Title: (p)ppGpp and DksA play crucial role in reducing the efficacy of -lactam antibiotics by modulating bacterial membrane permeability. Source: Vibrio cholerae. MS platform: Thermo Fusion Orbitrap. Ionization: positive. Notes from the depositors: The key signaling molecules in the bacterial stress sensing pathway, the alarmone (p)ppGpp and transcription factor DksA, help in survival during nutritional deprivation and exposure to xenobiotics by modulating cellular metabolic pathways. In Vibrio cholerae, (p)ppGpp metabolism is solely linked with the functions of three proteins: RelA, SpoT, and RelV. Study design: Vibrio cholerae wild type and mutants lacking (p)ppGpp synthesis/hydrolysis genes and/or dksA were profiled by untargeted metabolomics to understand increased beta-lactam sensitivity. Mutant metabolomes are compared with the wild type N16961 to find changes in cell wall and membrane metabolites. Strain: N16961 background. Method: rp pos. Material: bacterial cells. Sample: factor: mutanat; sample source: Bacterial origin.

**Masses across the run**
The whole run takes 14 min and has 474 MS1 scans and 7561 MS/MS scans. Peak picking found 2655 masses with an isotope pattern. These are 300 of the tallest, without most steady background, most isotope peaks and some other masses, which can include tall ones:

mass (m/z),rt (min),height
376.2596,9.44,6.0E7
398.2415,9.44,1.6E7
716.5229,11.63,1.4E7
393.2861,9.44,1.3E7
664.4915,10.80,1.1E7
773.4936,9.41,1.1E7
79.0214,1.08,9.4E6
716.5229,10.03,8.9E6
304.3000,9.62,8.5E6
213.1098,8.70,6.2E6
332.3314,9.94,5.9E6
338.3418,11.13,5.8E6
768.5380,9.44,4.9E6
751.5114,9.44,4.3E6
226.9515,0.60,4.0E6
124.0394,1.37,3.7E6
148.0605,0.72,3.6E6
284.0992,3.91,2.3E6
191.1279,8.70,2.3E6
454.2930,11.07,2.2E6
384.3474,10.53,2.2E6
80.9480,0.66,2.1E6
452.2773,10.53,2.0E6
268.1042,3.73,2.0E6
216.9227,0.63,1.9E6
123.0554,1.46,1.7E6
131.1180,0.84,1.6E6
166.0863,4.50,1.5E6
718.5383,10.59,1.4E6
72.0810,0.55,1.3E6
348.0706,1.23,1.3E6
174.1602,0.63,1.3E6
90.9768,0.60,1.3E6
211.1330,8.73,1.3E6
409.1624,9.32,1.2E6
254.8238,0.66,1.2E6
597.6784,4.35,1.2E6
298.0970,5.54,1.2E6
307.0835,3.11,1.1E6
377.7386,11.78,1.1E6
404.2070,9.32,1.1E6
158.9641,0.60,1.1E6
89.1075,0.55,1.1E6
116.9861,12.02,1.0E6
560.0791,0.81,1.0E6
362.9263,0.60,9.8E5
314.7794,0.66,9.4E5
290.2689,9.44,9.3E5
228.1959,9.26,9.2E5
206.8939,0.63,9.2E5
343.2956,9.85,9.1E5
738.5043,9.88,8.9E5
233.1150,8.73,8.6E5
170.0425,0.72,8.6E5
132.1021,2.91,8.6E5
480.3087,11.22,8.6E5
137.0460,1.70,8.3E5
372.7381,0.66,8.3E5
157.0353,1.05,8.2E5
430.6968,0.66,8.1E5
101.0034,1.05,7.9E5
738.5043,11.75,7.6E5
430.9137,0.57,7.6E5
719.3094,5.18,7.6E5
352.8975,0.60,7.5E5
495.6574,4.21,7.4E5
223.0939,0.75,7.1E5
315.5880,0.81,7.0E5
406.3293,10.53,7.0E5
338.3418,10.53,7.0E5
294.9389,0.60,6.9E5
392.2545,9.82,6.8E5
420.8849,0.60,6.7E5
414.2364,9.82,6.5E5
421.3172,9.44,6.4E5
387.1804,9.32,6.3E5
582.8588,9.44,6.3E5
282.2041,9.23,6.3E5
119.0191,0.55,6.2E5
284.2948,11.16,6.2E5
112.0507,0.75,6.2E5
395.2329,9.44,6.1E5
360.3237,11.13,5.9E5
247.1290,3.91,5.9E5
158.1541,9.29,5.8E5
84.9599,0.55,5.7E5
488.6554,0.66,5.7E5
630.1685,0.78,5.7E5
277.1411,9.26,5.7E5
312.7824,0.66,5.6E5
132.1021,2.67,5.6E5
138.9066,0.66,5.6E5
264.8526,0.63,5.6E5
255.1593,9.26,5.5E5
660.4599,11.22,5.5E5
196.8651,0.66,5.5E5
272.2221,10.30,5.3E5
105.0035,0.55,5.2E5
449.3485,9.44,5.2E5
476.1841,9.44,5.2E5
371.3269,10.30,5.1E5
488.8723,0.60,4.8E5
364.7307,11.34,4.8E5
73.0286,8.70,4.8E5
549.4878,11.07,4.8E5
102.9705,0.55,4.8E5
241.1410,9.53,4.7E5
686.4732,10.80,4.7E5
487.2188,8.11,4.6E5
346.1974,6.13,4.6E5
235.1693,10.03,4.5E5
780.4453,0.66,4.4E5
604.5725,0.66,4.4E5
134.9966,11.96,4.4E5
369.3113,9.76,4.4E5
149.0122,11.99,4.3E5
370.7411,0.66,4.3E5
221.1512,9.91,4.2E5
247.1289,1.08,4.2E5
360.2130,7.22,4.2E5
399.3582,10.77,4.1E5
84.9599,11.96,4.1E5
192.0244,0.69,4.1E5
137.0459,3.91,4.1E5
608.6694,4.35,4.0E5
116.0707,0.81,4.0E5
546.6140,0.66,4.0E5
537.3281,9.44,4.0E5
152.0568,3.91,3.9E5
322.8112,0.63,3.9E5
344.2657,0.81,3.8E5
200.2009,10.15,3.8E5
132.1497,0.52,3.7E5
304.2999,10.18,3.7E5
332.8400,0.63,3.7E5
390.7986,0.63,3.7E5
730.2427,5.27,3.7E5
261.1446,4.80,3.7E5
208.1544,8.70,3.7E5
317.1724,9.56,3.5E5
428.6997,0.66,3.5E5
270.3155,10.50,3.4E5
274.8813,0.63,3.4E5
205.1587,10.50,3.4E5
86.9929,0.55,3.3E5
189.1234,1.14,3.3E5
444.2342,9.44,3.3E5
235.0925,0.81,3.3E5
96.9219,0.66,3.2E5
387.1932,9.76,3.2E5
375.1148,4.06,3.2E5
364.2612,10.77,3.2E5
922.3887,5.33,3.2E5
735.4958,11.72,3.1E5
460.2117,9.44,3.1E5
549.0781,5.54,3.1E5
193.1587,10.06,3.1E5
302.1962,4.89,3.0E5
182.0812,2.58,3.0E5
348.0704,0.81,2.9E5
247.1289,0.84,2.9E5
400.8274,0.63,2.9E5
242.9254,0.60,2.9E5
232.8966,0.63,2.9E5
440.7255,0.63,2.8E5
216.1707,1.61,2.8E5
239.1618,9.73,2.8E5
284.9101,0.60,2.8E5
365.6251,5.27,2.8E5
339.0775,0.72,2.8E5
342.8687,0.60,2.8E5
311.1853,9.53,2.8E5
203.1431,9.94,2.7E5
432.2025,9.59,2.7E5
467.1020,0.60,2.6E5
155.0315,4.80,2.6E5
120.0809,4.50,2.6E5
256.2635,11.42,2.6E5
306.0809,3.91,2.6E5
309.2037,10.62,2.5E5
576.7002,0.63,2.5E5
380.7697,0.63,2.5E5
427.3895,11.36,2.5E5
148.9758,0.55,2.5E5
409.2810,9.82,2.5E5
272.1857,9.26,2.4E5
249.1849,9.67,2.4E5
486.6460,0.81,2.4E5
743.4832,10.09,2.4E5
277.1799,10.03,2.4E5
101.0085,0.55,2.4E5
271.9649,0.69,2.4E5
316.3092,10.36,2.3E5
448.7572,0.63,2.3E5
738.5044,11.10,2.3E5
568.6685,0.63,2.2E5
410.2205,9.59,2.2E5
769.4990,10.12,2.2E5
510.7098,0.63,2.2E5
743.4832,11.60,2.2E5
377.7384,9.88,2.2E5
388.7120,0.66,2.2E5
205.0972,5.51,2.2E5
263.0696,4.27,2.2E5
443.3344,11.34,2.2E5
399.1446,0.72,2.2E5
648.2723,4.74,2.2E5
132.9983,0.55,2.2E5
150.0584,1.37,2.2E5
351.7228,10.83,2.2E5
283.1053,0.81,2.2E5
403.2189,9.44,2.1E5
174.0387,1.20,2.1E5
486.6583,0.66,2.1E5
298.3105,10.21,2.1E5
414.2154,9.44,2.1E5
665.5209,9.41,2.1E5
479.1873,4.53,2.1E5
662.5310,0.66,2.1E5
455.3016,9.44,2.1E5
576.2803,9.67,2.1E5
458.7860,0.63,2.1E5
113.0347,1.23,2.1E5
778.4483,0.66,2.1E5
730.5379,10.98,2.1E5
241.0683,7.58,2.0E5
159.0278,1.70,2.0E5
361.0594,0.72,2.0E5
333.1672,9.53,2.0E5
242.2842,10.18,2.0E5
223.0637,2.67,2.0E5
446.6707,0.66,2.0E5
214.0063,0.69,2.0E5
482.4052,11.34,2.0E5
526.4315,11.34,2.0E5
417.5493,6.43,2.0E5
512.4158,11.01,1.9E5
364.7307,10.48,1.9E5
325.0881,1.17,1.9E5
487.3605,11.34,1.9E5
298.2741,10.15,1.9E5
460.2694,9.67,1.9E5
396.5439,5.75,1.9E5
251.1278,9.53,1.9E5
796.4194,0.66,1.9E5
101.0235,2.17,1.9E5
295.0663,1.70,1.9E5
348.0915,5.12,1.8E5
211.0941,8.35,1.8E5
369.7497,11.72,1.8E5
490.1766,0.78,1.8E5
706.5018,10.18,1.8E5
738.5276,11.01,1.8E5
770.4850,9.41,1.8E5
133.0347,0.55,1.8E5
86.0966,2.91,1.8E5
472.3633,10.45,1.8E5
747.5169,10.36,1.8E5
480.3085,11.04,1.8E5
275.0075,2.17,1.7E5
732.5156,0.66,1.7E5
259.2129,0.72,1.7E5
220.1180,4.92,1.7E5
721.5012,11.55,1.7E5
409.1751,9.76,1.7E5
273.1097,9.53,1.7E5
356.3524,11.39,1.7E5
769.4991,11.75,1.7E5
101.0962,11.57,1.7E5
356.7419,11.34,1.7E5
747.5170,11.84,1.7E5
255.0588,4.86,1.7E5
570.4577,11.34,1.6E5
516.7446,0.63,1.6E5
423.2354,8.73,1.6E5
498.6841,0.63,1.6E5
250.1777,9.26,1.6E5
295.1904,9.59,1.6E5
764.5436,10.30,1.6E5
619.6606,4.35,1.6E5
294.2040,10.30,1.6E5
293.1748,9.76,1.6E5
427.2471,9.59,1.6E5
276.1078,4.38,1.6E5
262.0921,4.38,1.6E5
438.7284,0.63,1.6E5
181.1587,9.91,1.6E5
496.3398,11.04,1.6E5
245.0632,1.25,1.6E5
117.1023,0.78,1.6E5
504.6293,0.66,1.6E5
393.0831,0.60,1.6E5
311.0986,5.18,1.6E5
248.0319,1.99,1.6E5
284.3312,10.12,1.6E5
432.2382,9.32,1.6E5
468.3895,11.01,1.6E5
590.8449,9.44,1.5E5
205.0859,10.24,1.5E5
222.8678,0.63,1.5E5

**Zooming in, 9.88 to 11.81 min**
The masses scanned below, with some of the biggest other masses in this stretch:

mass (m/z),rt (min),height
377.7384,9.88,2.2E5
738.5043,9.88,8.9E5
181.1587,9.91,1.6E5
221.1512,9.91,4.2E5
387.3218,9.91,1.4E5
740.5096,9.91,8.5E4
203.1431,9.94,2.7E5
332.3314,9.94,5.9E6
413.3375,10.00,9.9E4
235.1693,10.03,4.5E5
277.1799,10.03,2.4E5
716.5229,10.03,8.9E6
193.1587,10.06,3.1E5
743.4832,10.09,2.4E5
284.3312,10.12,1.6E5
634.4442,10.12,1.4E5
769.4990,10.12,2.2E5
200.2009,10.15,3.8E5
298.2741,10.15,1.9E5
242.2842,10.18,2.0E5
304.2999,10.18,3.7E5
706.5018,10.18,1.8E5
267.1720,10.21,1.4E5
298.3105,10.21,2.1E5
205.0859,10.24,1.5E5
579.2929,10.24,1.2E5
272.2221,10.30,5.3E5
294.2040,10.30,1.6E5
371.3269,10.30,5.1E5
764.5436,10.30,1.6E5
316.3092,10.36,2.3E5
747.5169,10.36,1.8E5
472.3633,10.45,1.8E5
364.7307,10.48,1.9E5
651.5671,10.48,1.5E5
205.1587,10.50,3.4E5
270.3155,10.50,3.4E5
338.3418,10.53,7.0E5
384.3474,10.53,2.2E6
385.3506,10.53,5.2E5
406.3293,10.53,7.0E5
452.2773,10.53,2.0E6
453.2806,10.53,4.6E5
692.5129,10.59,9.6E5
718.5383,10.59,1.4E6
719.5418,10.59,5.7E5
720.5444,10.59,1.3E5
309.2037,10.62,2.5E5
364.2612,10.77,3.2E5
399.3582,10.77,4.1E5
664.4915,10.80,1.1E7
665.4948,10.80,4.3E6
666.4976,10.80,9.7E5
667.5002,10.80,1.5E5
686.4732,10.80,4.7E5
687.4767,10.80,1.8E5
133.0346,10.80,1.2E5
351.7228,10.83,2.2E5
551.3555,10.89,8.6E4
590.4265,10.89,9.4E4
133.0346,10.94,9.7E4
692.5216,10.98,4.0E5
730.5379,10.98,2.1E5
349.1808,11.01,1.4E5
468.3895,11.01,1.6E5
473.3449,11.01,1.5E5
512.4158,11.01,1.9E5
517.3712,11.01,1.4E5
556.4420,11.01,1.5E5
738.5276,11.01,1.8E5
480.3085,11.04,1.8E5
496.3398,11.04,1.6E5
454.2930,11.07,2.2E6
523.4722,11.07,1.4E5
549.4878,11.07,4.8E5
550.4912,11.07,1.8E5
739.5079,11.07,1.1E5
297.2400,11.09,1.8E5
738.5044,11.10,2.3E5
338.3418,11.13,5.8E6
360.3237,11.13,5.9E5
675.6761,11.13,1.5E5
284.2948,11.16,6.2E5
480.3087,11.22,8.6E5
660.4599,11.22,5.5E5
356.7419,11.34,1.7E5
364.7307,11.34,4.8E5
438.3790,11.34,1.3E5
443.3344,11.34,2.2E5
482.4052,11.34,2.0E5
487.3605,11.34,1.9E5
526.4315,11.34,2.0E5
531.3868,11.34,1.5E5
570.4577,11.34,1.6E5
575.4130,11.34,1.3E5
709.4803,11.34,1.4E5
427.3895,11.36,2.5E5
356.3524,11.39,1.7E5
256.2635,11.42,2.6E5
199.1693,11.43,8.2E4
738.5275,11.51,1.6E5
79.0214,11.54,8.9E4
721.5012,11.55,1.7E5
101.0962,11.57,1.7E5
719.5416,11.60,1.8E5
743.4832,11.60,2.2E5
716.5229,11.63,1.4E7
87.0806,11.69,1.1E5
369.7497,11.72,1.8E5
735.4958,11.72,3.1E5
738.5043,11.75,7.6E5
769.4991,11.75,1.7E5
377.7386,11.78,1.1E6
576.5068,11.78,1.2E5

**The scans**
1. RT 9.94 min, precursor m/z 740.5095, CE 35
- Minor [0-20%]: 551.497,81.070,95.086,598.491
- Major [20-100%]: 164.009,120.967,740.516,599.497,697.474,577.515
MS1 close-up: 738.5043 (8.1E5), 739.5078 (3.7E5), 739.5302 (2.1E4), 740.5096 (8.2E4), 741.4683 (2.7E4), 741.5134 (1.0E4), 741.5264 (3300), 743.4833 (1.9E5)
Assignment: By mass alone: 95.086 C7H11+, 81.070 C6H9+.

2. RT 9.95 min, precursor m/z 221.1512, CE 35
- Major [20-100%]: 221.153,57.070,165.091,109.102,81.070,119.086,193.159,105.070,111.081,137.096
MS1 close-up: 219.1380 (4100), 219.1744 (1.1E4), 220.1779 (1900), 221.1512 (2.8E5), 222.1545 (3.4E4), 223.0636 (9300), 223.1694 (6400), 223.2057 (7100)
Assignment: Ion formula C12H22NaO2+; adduct and structure open. Another ion of the same compound would help confirm this.
Peak assignments:
57.070 = C4H9+
81.070 = C6H9+
105.070 = C8H9+
109.102 = C8H13+
111.081 = C7H11O+
119.086 = C9H11+
137.096 = C9H13O+
221.153 = C12H22NaO2+ (precursor)

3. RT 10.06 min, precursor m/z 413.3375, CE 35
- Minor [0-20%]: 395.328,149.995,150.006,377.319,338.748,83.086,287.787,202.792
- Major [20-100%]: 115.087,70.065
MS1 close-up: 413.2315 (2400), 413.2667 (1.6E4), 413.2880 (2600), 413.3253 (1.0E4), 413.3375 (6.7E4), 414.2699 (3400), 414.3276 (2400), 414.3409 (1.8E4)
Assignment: Likely formula C23H44N2O4 ([M+H]+, ion C23H45N2O4+). Likely class: Carboxylic acids and derivatives.
Peak assignments:
70.065 = C4H8N+
83.086 = C6H11+
115.087 = C5H11N2O+
377.319 = C23H41N2O2+ (2 H2O lost)
395.328 = C23H43N2O3+ (H2O lost)

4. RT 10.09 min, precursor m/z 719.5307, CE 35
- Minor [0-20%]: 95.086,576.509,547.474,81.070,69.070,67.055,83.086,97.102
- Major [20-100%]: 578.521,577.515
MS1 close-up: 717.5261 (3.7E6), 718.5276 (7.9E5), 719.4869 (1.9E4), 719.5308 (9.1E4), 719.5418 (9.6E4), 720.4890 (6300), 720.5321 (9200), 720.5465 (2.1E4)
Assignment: By mass alone: 97.102 C7H13+, 95.086 C7H11+, 83.086 C6H11+, 81.070 C6H9+, 69.070 C5H9+, 67.055 C5H7+. The spectrum may be mixed.

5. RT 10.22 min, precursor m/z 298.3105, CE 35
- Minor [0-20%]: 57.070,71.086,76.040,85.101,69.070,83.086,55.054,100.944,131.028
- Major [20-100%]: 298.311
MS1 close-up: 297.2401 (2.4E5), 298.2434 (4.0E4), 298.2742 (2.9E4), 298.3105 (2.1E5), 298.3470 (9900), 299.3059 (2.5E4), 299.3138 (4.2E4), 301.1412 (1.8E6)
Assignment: Ion formula C19H40NO+; adduct and structure open.
Peak assignments:
55.054 = C4H7+
57.070 = C4H9+
69.070 = C5H9+
71.086 = C5H11+
83.086 = C6H11+
85.101 = C6H13+
298.311 = C19H40NO+ (precursor)

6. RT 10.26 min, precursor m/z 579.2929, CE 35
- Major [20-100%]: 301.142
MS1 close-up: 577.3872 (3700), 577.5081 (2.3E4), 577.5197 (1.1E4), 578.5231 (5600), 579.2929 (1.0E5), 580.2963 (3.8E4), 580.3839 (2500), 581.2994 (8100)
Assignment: Ion formula C32H44NaO8+; adduct and structure open.
Peak assignments:
301.142 = C16H22NaO4+

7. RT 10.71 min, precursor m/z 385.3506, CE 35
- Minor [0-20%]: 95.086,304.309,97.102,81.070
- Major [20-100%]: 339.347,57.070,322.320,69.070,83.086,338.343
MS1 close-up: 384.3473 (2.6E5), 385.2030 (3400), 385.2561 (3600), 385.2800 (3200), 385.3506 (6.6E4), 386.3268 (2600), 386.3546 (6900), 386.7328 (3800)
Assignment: Likely formula C23H45NO3 ([M+H]+, ion C23H46NO3+). The selected precursor is its M+1 isotope peak.

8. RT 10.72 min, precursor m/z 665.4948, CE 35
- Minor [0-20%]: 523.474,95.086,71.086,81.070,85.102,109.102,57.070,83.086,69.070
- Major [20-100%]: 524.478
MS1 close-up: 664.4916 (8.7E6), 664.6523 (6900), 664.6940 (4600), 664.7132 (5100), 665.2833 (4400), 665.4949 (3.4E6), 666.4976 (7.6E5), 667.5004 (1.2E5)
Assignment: Ion formula C35H71NO8P+; adduct and structure open. The selected precursor is its M+1 isotope peak.

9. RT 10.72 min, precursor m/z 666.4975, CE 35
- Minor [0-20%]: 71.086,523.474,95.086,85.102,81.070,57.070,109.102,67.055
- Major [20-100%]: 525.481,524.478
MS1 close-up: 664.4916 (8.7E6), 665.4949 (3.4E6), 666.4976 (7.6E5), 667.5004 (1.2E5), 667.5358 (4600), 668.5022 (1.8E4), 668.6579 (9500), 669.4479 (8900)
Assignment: Best ion formula, uncertain: C35H71NO8P+. The selected precursor is its M+2 isotope peak.

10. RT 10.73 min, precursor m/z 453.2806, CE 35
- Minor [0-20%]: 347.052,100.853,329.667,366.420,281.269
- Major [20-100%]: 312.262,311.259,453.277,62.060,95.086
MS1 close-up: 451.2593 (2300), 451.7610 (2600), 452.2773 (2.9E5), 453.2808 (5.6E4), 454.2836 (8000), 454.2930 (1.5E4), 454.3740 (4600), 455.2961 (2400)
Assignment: Ion formula C21H43NO7P+; adduct and structure open. The selected precursor is its M+1 isotope peak.

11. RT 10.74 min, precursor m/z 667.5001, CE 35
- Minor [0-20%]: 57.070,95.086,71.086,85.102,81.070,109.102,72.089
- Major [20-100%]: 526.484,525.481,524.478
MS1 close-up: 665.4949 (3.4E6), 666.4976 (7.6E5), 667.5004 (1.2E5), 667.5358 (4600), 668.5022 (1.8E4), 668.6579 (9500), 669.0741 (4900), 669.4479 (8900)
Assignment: Losses from the precursor: C2H8NO4P to 526.484. By mass alone: 109.102 C8H13+, 95.086 C7H11+, 85.102 C6H13+, 81.070 C6H9+, 71.086 C5H11+, 57.070 C4H9+.

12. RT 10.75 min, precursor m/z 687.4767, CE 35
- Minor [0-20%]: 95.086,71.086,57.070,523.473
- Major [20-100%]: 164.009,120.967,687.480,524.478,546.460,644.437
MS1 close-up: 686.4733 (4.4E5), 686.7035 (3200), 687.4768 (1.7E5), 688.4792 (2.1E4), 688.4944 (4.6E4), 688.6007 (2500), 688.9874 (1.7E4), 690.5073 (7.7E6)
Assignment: Ion formula C35H70NNaO8P+; adduct and structure open. The selected precursor is its M+1 isotope peak.

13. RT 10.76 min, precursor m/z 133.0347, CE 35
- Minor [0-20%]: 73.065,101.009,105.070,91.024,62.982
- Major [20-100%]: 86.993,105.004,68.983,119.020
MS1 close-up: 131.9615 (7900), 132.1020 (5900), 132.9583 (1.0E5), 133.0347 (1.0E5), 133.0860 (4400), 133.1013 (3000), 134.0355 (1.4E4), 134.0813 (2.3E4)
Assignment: Reads as magnesium adduct ion (MgC3H9O4+). The spectrum may be mixed.

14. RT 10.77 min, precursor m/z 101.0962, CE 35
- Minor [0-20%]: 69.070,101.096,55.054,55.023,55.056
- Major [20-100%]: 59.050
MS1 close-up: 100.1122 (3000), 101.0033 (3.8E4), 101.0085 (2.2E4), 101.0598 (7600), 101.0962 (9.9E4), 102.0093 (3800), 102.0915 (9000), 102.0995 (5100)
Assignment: Likely formula C6H12O ([M+H]+, ion C6H13O+). Likely class: Organooxygen compounds.
Peak assignments:
55.054 = C4H7+ (C2H6O lost)
59.050 = C3H7O+ (C3H6 lost)
69.070 = C5H9+ (CH4O lost)
101.096 = C6H13O+ (precursor)

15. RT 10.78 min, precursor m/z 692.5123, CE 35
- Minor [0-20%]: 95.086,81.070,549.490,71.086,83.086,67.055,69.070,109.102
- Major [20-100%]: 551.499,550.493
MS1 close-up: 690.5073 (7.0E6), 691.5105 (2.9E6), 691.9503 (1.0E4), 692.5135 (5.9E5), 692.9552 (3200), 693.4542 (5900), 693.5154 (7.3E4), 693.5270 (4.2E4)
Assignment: By mass alone: 109.102 C8H13+, 95.086 C7H11+, 83.086 C6H11+, 81.070 C6H9+, 71.086 C5H11+, 69.070 C5H9+, 67.055 C5H7+.

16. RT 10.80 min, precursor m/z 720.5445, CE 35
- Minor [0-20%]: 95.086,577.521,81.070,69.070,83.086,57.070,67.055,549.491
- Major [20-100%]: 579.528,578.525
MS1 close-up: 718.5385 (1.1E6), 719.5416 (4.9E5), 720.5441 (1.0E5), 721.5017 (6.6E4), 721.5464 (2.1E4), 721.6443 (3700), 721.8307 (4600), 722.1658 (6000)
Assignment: Best ion formula, uncertain: C39H77NO8P+. The selected precursor is its M+2 isotope peak.

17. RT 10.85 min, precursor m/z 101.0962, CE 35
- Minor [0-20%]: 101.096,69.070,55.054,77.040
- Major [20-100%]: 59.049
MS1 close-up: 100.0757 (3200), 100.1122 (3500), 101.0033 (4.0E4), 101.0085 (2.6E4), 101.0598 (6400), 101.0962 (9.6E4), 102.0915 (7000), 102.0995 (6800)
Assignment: Likely formula C6H12O ([M+H]+, ion C6H13O+). Likely class: Organooxygen compounds.
Peak assignments:
55.054 = C4H7+ (C2H6O lost)
59.049 = C3H7O+ (C3H6 lost)
69.070 = C5H9+ (CH4O lost)
101.096 = C6H13O+ (precursor)

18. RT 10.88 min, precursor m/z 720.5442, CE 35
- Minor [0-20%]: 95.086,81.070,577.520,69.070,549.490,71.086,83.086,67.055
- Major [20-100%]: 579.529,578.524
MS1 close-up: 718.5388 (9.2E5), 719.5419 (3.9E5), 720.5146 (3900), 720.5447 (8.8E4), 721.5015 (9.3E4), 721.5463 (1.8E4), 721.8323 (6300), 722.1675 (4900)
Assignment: Best ion formula, uncertain: C39H77NO8P+. The selected precursor is its M+2 isotope peak.

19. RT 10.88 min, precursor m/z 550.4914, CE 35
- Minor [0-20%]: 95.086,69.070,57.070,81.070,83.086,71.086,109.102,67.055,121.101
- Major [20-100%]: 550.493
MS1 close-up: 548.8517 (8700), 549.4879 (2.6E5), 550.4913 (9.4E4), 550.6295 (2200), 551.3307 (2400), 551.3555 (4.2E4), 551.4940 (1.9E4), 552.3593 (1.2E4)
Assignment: Best ion formula, uncertain: C35H65O4+.

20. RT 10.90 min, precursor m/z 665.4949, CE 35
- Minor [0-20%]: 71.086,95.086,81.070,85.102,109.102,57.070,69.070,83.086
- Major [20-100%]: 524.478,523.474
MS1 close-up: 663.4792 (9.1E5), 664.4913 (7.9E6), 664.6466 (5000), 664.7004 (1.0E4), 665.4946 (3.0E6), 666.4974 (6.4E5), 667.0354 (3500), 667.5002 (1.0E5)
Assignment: Ion formula C35H71NO8P+; adduct and structure open. The selected precursor is its M+1 isotope peak.

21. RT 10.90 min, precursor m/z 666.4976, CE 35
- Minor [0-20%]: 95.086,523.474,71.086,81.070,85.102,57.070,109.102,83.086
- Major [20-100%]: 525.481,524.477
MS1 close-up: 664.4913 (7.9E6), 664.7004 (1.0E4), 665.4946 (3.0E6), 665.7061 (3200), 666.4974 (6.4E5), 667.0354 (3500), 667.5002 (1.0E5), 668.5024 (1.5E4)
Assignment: Best ion formula, uncertain: C35H71NO8P+. The selected precursor is its M+2 isotope peak.

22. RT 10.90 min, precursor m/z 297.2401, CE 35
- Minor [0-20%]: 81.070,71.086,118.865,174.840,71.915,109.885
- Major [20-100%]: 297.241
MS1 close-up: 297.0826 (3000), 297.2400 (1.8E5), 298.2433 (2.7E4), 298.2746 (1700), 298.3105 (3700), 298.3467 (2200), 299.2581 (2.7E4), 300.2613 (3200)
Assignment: Ion formula C16H34NaO3+; adduct and structure open. Another ion of the same compound would help confirm this.

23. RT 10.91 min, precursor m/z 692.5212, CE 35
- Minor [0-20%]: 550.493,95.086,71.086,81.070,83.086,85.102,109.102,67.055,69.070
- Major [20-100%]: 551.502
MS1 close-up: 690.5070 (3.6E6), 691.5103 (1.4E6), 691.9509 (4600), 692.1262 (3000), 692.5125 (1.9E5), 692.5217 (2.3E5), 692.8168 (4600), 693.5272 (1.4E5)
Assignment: Ion formula C37H75NO8P+; adduct and structure open.

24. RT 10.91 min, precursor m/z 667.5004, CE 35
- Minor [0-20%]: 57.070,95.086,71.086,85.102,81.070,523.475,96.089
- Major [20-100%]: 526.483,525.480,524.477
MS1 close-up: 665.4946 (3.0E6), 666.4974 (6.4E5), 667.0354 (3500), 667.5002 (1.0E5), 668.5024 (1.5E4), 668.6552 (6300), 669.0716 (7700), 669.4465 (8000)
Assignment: Losses from the precursor: C2H8NO4P to 526.483. By mass alone: 95.086 C7H11+, 85.102 C6H13+, 81.070 C6H9+, 71.086 C5H11+, 57.070 C4H9+.

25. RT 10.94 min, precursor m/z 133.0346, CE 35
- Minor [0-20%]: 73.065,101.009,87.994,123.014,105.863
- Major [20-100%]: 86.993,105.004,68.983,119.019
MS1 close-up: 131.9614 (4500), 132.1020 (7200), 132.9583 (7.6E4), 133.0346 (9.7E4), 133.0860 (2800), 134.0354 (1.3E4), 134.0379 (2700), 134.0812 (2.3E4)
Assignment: Reads as magnesium adduct ion (MgC3H9O4+).

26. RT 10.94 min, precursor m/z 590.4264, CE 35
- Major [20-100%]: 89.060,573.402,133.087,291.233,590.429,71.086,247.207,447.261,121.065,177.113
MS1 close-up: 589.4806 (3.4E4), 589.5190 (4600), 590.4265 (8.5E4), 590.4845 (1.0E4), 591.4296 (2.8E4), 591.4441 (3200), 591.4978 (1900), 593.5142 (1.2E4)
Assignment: Ion formula C31H60NO9+; adduct and structure open.
Peak assignments:
71.086 = C5H11+
121.065 = C8H9O+
247.207 = C17H27O+
291.233 = C19H31O2+
447.261 = C22H39O9+
573.402 = C31H57O9+ (NH3 lost)
590.429 = C31H60NO9+ (precursor)

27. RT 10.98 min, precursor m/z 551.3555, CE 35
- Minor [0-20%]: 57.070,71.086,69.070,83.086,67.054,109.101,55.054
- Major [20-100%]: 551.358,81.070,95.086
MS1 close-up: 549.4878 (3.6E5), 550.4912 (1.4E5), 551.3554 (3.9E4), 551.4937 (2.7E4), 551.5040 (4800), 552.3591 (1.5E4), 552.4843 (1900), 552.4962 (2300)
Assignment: Likely formula C29H52O8 ([M+Na]+, ion C29H52NaO8+). Likely class: Benzene and substituted derivatives.
Chance of each structure for C29H52O8 [M+Na]+:
CCCCCCC(C)(C)c1ccc(OCCOCCOCCOCCOCCOCCOCCO)cc1 0.16
something else 0.84
Peak assignments:
55.054 = C4H7+
57.070 = C4H9+
67.054 = C5H7+
69.070 = C5H9+
71.086 = C5H11+
81.070 = C6H9+
83.086 = C6H11+
95.086 = C7H11+
109.101 = C8H13+
551.358 = C29H52NaO8+ (precursor)

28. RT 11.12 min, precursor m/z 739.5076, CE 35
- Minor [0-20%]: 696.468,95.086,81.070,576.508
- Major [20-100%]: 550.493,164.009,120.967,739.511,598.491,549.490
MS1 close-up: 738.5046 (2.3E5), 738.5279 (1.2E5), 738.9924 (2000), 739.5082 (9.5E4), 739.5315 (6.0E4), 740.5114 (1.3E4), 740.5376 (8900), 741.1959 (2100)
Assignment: Best ion formula, uncertain: C39H74NNaO8P+. The selected precursor is its M+1 isotope peak.

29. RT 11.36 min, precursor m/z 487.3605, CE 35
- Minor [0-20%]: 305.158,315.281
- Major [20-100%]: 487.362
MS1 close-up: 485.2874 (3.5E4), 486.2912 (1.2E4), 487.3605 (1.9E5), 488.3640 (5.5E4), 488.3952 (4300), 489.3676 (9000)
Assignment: Likely formula C25H52O7 ([M+Na]+, ion C25H52NaO7+). Likely class: Organooxygen compounds. Another ion of the same compound would help confirm this.
Peak assignments:
305.158 = C12H26NaO7+
487.362 = C25H52NaO7+ (precursor)

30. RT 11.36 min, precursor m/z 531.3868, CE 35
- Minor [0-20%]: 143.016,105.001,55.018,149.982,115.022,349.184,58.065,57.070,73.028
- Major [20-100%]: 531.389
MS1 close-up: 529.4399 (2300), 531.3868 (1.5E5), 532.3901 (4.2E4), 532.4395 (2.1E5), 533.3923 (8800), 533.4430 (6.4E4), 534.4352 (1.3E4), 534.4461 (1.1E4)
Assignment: Ion formula C27H56NaO8+; adduct and structure open. Another ion of the same compound would help confirm this.

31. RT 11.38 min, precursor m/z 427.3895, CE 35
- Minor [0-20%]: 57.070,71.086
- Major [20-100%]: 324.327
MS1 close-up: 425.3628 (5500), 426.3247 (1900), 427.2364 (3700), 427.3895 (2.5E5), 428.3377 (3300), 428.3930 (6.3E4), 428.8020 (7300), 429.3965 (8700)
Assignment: Tentatively carboxymethyl-dimethyl-[3-(octadecanoylamino)propyl]azanium, CCCCCCCCCCCCCCCCCC(=O)NCCC[N+](C)(C)CC(=O)[O-] or a related isomer (C25H50N2O3, [M+H]+). Likely class: Carboxylic acids and derivatives.
Peak assignments:
57.070 = C4H9+
324.327 = C21H42NO+

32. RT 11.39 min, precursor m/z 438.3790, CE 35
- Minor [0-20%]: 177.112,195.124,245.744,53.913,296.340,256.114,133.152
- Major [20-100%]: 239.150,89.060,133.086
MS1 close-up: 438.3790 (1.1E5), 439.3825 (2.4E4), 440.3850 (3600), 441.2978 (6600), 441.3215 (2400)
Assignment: Likely formula C23H48O6 ([M+NH4]+, ion C23H52NO6+). Likely class: Organooxygen compounds.
Chance of each structure for C23H48O6 [M+NH4]+:
2-[2-[2-[2-(2-tridecoxyethoxy)ethoxy]ethoxy]ethoxy]ethanol, CCCCCCCCCCCCCOCCOCCOCCOCCOCCO 0.13
CCCCCCCCCCCC(C)OCCOCCOCCOCCOCCO (in silico) 0.08
CCCCCCCC(CCCCC)OCCOCCOCCOCCOCCO 0.03
something else 0.76
Peak assignments:
195.124 = C8H19O5+
239.150 = C10H23O6+

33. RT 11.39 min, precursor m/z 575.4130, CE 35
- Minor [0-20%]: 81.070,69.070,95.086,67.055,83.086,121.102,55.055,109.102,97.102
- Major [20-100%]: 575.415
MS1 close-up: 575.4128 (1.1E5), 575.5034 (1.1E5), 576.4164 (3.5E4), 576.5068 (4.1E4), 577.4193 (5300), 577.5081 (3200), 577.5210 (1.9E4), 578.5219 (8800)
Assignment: Likely formula C29H60O9 ([M+Na]+, ion C29H60NaO9+). Likely class: Organooxygen compounds. Another ion of the same compound would help confirm this. The spectrum may be mixed.
Peak assignments:
55.055 = C4H7+
67.055 = C5H7+
69.070 = C5H9+
81.070 = C6H9+
83.086 = C6H11+
95.086 = C7H11+
97.102 = C7H13+
109.102 = C8H13+
121.102 = C9H13+
575.415 = C29H60NaO9+ (precursor)

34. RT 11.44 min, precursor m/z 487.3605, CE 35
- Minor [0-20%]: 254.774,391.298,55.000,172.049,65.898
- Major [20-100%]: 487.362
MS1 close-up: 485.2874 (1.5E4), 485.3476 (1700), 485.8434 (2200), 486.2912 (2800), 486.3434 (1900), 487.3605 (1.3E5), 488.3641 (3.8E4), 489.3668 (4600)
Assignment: Ion formula C25H52NaO7+; adduct and structure open. Another ion of the same compound would help confirm this.

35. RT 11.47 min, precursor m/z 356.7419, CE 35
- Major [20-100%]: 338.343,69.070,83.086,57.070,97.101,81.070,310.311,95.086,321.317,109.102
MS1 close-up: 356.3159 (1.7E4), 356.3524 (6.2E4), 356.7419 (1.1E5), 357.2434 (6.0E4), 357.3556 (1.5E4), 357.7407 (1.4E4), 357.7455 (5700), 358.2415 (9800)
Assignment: Reads as multiply charged ion. Another ion of the same compound would help confirm this. The spectrum may be mixed.

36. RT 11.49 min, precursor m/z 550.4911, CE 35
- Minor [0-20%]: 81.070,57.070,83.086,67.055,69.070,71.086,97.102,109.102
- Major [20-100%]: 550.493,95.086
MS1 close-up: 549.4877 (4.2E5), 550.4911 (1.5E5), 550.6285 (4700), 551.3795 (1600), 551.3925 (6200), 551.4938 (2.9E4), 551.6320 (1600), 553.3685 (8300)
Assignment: Best ion formula, uncertain: C35H65O4+.

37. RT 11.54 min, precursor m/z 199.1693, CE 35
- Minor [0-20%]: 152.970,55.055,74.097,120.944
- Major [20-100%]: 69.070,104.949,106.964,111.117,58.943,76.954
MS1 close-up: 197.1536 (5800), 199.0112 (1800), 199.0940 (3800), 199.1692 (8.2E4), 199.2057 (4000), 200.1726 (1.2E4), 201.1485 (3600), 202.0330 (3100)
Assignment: Ion formula C12H23O2+; adduct and structure open. Much of the strong signal is not assigned to this ion.

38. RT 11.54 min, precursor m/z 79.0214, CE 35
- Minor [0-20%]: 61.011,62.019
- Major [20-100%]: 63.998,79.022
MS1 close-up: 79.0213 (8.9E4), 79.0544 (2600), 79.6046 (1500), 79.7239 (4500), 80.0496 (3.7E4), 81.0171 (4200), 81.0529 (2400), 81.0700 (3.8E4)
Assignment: Likely Dimethyl sulfoxide, C[S+](C)[O-] (C2H6OS, [M+H]+). A better scan would help confirm this.
Chance of each structure for C2H6OS [M+H]+:
Dimethyl sulfoxide, C[S+](C)[O-] 0.84
something else 0.16
Peak assignments:
61.011 = C2H5S+ (H2O lost)
79.022 = C2H7OS+ (precursor)

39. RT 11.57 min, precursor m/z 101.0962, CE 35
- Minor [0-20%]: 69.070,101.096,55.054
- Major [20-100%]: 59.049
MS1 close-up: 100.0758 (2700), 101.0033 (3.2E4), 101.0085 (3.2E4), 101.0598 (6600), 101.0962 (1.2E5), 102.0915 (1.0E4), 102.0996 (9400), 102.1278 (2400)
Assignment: Likely formula C6H12O ([M+H]+, ion C6H13O+). Likely class: Organooxygen compounds.
Peak assignments:
55.054 = C4H7+ (C2H6O lost)
59.049 = C3H7O+ (C3H6 lost)
69.070 = C5H9+ (CH4O lost)
101.096 = C6H13O+ (precursor)

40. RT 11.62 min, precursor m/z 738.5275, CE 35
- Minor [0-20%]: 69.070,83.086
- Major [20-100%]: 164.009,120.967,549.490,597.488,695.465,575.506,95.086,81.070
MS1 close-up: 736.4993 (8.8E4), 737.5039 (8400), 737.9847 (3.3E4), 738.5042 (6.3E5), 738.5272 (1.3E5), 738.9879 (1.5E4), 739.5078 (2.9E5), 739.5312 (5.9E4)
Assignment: Ion formula C38H77NO10P+; adduct and structure open. Likely class: Glycerophospholipids. The spectrum may be mixed.
Peak assignments:
69.070 = C5H9+
81.070 = C6H9+
83.086 = C6H11+
95.086 = C7H11+
549.490 = C35H65O4+
575.506 = C37H67O4+
597.488 = C32H70O7P+

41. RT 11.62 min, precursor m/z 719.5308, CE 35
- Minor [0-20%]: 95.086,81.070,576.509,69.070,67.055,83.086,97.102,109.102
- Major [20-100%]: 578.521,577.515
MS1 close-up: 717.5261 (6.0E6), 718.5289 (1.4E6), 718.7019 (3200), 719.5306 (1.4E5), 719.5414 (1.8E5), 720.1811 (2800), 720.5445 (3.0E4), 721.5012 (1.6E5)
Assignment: By mass alone: 109.102 C8H13+, 97.102 C7H13+, 95.086 C7H11+, 83.086 C6H11+, 81.070 C6H9+, 69.070 C5H9+, 67.055 C5H7+. The spectrum may be mixed.

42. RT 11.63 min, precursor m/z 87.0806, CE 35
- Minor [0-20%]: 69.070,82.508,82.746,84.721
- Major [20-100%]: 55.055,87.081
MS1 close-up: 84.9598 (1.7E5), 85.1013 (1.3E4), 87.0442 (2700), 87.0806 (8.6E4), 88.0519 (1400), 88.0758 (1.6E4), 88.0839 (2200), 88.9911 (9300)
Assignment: Likely formula C5H10O ([M+H]+, ion C5H11O+). Likely class: Organooxygen compounds.
Chance of each structure for C5H10O [M+H]+:
Pentanal, CCCCC=O 0.06
2-Pentanone, CCCC(C)=O 0.05
Isovaleraldehyde, CC(C)CC=O 0.05
something else 0.84
Peak assignments:
55.055 = C4H7+ (CH4O lost)
69.070 = C5H9+ (H2O lost)
87.081 = C5H11O+ (precursor)

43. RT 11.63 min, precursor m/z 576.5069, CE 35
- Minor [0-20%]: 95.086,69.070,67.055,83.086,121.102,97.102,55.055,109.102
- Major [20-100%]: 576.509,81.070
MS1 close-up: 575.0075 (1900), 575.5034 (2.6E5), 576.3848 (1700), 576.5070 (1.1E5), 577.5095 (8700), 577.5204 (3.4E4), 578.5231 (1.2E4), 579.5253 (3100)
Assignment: Best ion formula, uncertain: C37H67O4+.

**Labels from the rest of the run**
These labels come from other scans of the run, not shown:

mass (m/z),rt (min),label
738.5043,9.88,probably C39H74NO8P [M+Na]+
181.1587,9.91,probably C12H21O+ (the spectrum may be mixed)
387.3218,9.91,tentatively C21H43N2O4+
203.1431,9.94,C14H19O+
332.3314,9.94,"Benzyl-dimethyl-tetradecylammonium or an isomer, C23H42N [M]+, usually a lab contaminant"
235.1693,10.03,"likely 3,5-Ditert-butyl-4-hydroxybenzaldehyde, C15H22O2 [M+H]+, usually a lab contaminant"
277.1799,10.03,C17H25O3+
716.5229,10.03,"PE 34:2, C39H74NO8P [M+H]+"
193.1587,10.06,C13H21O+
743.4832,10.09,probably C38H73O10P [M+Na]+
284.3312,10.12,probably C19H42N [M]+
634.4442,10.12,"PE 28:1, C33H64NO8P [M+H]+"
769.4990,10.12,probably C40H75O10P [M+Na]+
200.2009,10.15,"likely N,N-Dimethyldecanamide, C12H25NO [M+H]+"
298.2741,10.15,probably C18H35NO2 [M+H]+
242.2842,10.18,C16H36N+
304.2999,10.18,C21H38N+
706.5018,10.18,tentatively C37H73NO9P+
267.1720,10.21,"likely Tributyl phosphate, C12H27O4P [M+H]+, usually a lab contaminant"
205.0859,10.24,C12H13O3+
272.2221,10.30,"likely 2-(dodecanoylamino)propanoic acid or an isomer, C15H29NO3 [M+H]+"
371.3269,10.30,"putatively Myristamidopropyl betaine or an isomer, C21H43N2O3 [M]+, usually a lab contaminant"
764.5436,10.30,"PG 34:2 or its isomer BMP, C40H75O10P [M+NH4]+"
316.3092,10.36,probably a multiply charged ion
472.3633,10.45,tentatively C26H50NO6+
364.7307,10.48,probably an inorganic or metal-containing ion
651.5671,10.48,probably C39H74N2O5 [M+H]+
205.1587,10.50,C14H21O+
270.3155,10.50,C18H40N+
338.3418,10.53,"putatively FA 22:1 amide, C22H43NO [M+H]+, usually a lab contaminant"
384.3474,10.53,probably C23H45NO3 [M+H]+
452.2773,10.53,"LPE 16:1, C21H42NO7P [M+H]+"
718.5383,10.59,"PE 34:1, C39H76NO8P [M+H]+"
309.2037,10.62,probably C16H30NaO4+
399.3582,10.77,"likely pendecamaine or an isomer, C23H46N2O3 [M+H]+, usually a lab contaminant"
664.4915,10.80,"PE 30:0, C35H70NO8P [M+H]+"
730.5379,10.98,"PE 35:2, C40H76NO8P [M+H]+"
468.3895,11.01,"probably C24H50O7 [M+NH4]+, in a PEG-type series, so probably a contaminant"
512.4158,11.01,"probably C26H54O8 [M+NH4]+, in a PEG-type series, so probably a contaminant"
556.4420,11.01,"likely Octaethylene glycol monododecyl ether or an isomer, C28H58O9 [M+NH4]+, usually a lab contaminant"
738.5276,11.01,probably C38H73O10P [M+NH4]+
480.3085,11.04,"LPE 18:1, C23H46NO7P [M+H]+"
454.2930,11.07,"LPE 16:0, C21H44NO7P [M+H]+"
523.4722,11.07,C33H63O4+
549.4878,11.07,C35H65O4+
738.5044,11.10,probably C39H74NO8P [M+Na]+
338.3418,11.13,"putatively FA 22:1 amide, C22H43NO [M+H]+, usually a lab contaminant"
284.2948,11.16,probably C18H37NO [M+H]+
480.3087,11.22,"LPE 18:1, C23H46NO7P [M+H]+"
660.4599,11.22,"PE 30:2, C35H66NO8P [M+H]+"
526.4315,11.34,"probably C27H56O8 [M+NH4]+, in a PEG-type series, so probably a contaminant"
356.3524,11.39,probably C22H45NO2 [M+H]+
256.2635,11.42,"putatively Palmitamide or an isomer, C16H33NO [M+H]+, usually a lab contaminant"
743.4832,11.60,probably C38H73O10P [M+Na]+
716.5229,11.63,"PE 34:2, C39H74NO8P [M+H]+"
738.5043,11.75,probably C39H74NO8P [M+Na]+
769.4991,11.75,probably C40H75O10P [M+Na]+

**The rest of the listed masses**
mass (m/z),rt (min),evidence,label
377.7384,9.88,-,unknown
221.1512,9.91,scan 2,probably C12H22NaO2+
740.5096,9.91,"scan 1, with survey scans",probably an isotope peak of 738.5043
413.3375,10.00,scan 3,probably C23H44N2O4 [M+H]+
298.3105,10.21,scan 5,C19H40NO+
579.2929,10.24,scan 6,C32H44NaO8+
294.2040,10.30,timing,probably [M+Na]+ of the molecule that gives 272.2221 (likely 2-(dodecanoylamino)propanoic acid or an isomer)
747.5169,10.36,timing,probably [M+H]+ of the molecule that gives 764.5436 (PG 34:2 or its isomer BMP)
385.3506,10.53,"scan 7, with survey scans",probably an isotope peak of 384.3474
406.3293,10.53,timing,probably [M+Na]+ of the molecule that gives 384.3474 (C23H45NO3)
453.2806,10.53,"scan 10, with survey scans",probably an isotope peak of 452.2773
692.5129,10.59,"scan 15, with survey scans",probably an isotope peak of 690.5072
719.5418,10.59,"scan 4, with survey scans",probably an isotope peak of 718.5383
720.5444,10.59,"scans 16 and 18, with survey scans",probably an isotope peak of 718.5383
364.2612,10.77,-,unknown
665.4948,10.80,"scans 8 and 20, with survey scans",probably an isotope peak of 664.4915
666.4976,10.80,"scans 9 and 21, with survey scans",probably an isotope peak of 664.4915
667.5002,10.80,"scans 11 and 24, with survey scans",probably an isotope peak of 664.4915
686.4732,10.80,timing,probably [M+Na]+ of the molecule that gives 664.4915 (PE 30:0)
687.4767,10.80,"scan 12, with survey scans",probably an isotope peak of 686.4732
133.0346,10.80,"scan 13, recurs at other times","probably a magnesium adduct ion (perhaps background, or a peak's tail)"
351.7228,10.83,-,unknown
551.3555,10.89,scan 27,"probably C29H52O8 [M+Na]+, in a PEG-type series, so probably a contaminant"
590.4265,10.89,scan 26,"C31H60NO9+, in a PEG-type series, so probably a contaminant"
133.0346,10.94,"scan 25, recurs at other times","probably a magnesium adduct ion (perhaps background, or a peak's tail)"
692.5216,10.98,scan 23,probably C37H75NO8P+
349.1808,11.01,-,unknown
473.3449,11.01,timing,"probably [M+Na]+ of the molecule that gives 468.3895 (C24H50O7), in a PEG-type series, so probably a contaminant"
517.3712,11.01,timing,"probably [M+Na]+ of the molecule that gives 512.4158 (C26H54O8), in a PEG-type series, so probably a contaminant"
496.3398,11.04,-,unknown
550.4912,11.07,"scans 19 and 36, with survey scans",probably an isotope peak of 549.4878
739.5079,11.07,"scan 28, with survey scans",probably an isotope peak of 738.5044
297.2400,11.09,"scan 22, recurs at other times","probably C16H34NaO3+ (perhaps background, or a peak's tail)"
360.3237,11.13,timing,"probably [M+Na]+ of the molecule that gives 338.3418 (putatively FA 22:1 amide), usually a lab contaminant"
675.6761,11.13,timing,"probably [2M+H]+ of the molecule that gives 338.3418 (putatively FA 22:1 amide), usually a lab contaminant"
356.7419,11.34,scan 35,probably a multiply charged ion
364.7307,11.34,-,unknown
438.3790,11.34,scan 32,"probably C23H48O6 [M+NH4]+, in a PEG-type series, so probably a contaminant"
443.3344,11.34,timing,"probably [M+Na]+ of the molecule that gives 438.3790 (C23H48O6), in a PEG-type series, so probably a contaminant"
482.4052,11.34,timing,"probably [M+NH4]+ of the molecule that gives 487.3605 (C25H52O7), in a PEG-type series, so probably a contaminant"
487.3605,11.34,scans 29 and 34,"probably C25H52O7 [M+Na]+, in a PEG-type series, so probably a contaminant"
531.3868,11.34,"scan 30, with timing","probably [M+Na]+ of the molecule that gives 526.4315 (C27H56O8), in a PEG-type series, so probably a contaminant"
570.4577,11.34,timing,"probably [M+NH4]+ of the molecule that gives 575.4130 (C29H60O9), in a PEG-type series, so probably a contaminant"
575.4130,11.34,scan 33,"probably C29H60O9 [M+Na]+ (the spectrum may be mixed), in a PEG-type series, so probably a contaminant"
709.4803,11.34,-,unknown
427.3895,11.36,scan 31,"tentatively carboxymethyl-dimethyl-[3-(octadecanoylamino)propyl]azanium or an isomer, C25H50N2O3 [M+H]+, usually a lab contaminant"
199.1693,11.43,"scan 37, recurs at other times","probably C12H23O2+ (the spectrum may be mixed) (perhaps background, or a peak's tail)"
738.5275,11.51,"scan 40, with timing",probably [M+NH4]+ of the molecule that gives 743.4832 (C38H73O10P)
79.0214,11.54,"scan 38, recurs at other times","likely Dimethyl sulfoxide, C2H6OS [M+H]+, usually a lab contaminant (perhaps background, or a peak's tail)"
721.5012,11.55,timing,probably [M+H]+ of the molecule that gives 743.4832 (C38H73O10P)
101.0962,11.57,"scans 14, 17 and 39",probably C6H12O [M+H]+
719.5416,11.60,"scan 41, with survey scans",probably an isotope peak of 716.5229
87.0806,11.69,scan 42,probably C5H10O [M+H]+
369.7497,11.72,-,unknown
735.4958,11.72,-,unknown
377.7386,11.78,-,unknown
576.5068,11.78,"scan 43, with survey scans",probably an isotope peak of 575.5034

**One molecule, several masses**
- At 10.30 min, 2 masses probably come from one molecule, likely 2-(dodecanoylamino)propanoic acid or an isomer (C15H29NO3): 272.2221 [M+H]+ and 294.2040 [M+Na]+.
- At 10.30 min, 2 masses probably come from one molecule, PG 34:2 or its isomer BMP (C40H75O10P): 764.5436 [M+NH4]+ and 747.5169 [M+H]+.
- At 10.53 min, 2 masses probably come from one molecule, C23H45NO3: 384.3474 [M+H]+ and 406.3293 [M+Na]+.
- At 10.80 min, 2 masses probably come from one molecule, PE 30:0 (C35H70NO8P): 664.4915 [M+H]+ and 686.4732 [M+Na]+.
- At 11.01 min, 2 masses probably come from one molecule, C26H54O8, in a PEG-type series, so probably a contaminant: 512.4158 [M+NH4]+ and 517.3712 [M+Na]+.
- At 11.01 min, 2 masses probably come from one molecule, C24H50O7, in a PEG-type series, so probably a contaminant: 468.3895 [M+NH4]+ and 473.3449 [M+Na]+.
- At 11.13 min, 3 masses probably come from one molecule, putatively FA 22:1 amide (C22H43NO), usually a lab contaminant: 338.3418 [M+H]+, 360.3237 [M+Na]+ and 675.6761 [2M+H]+.
- At 11.34 min, 2 masses probably come from one molecule, C25H52O7, in a PEG-type series, so probably a contaminant: 487.3605 [M+Na]+ and 482.4052 [M+NH4]+.
- At 11.34 min, 2 masses probably come from one molecule, C29H60O9, in a PEG-type series, so probably a contaminant: 575.4130 [M+Na]+ and 570.4577 [M+NH4]+.
- At 11.34 min, 2 masses probably come from one molecule, C23H48O6, in a PEG-type series, so probably a contaminant: 438.3790 [M+NH4]+ and 443.3344 [M+Na]+.
- At 11.34 min, 2 masses probably come from one molecule, C27H56O8, in a PEG-type series, so probably a contaminant: 526.4315 [M+NH4]+ and 531.3868 [M+Na]+.
- At 11.60 min, 3 masses probably come from one molecule, C38H73O10P: 743.4832 [M+Na]+, 721.5012 [M+H]+ and 738.5275 [M+NH4]+.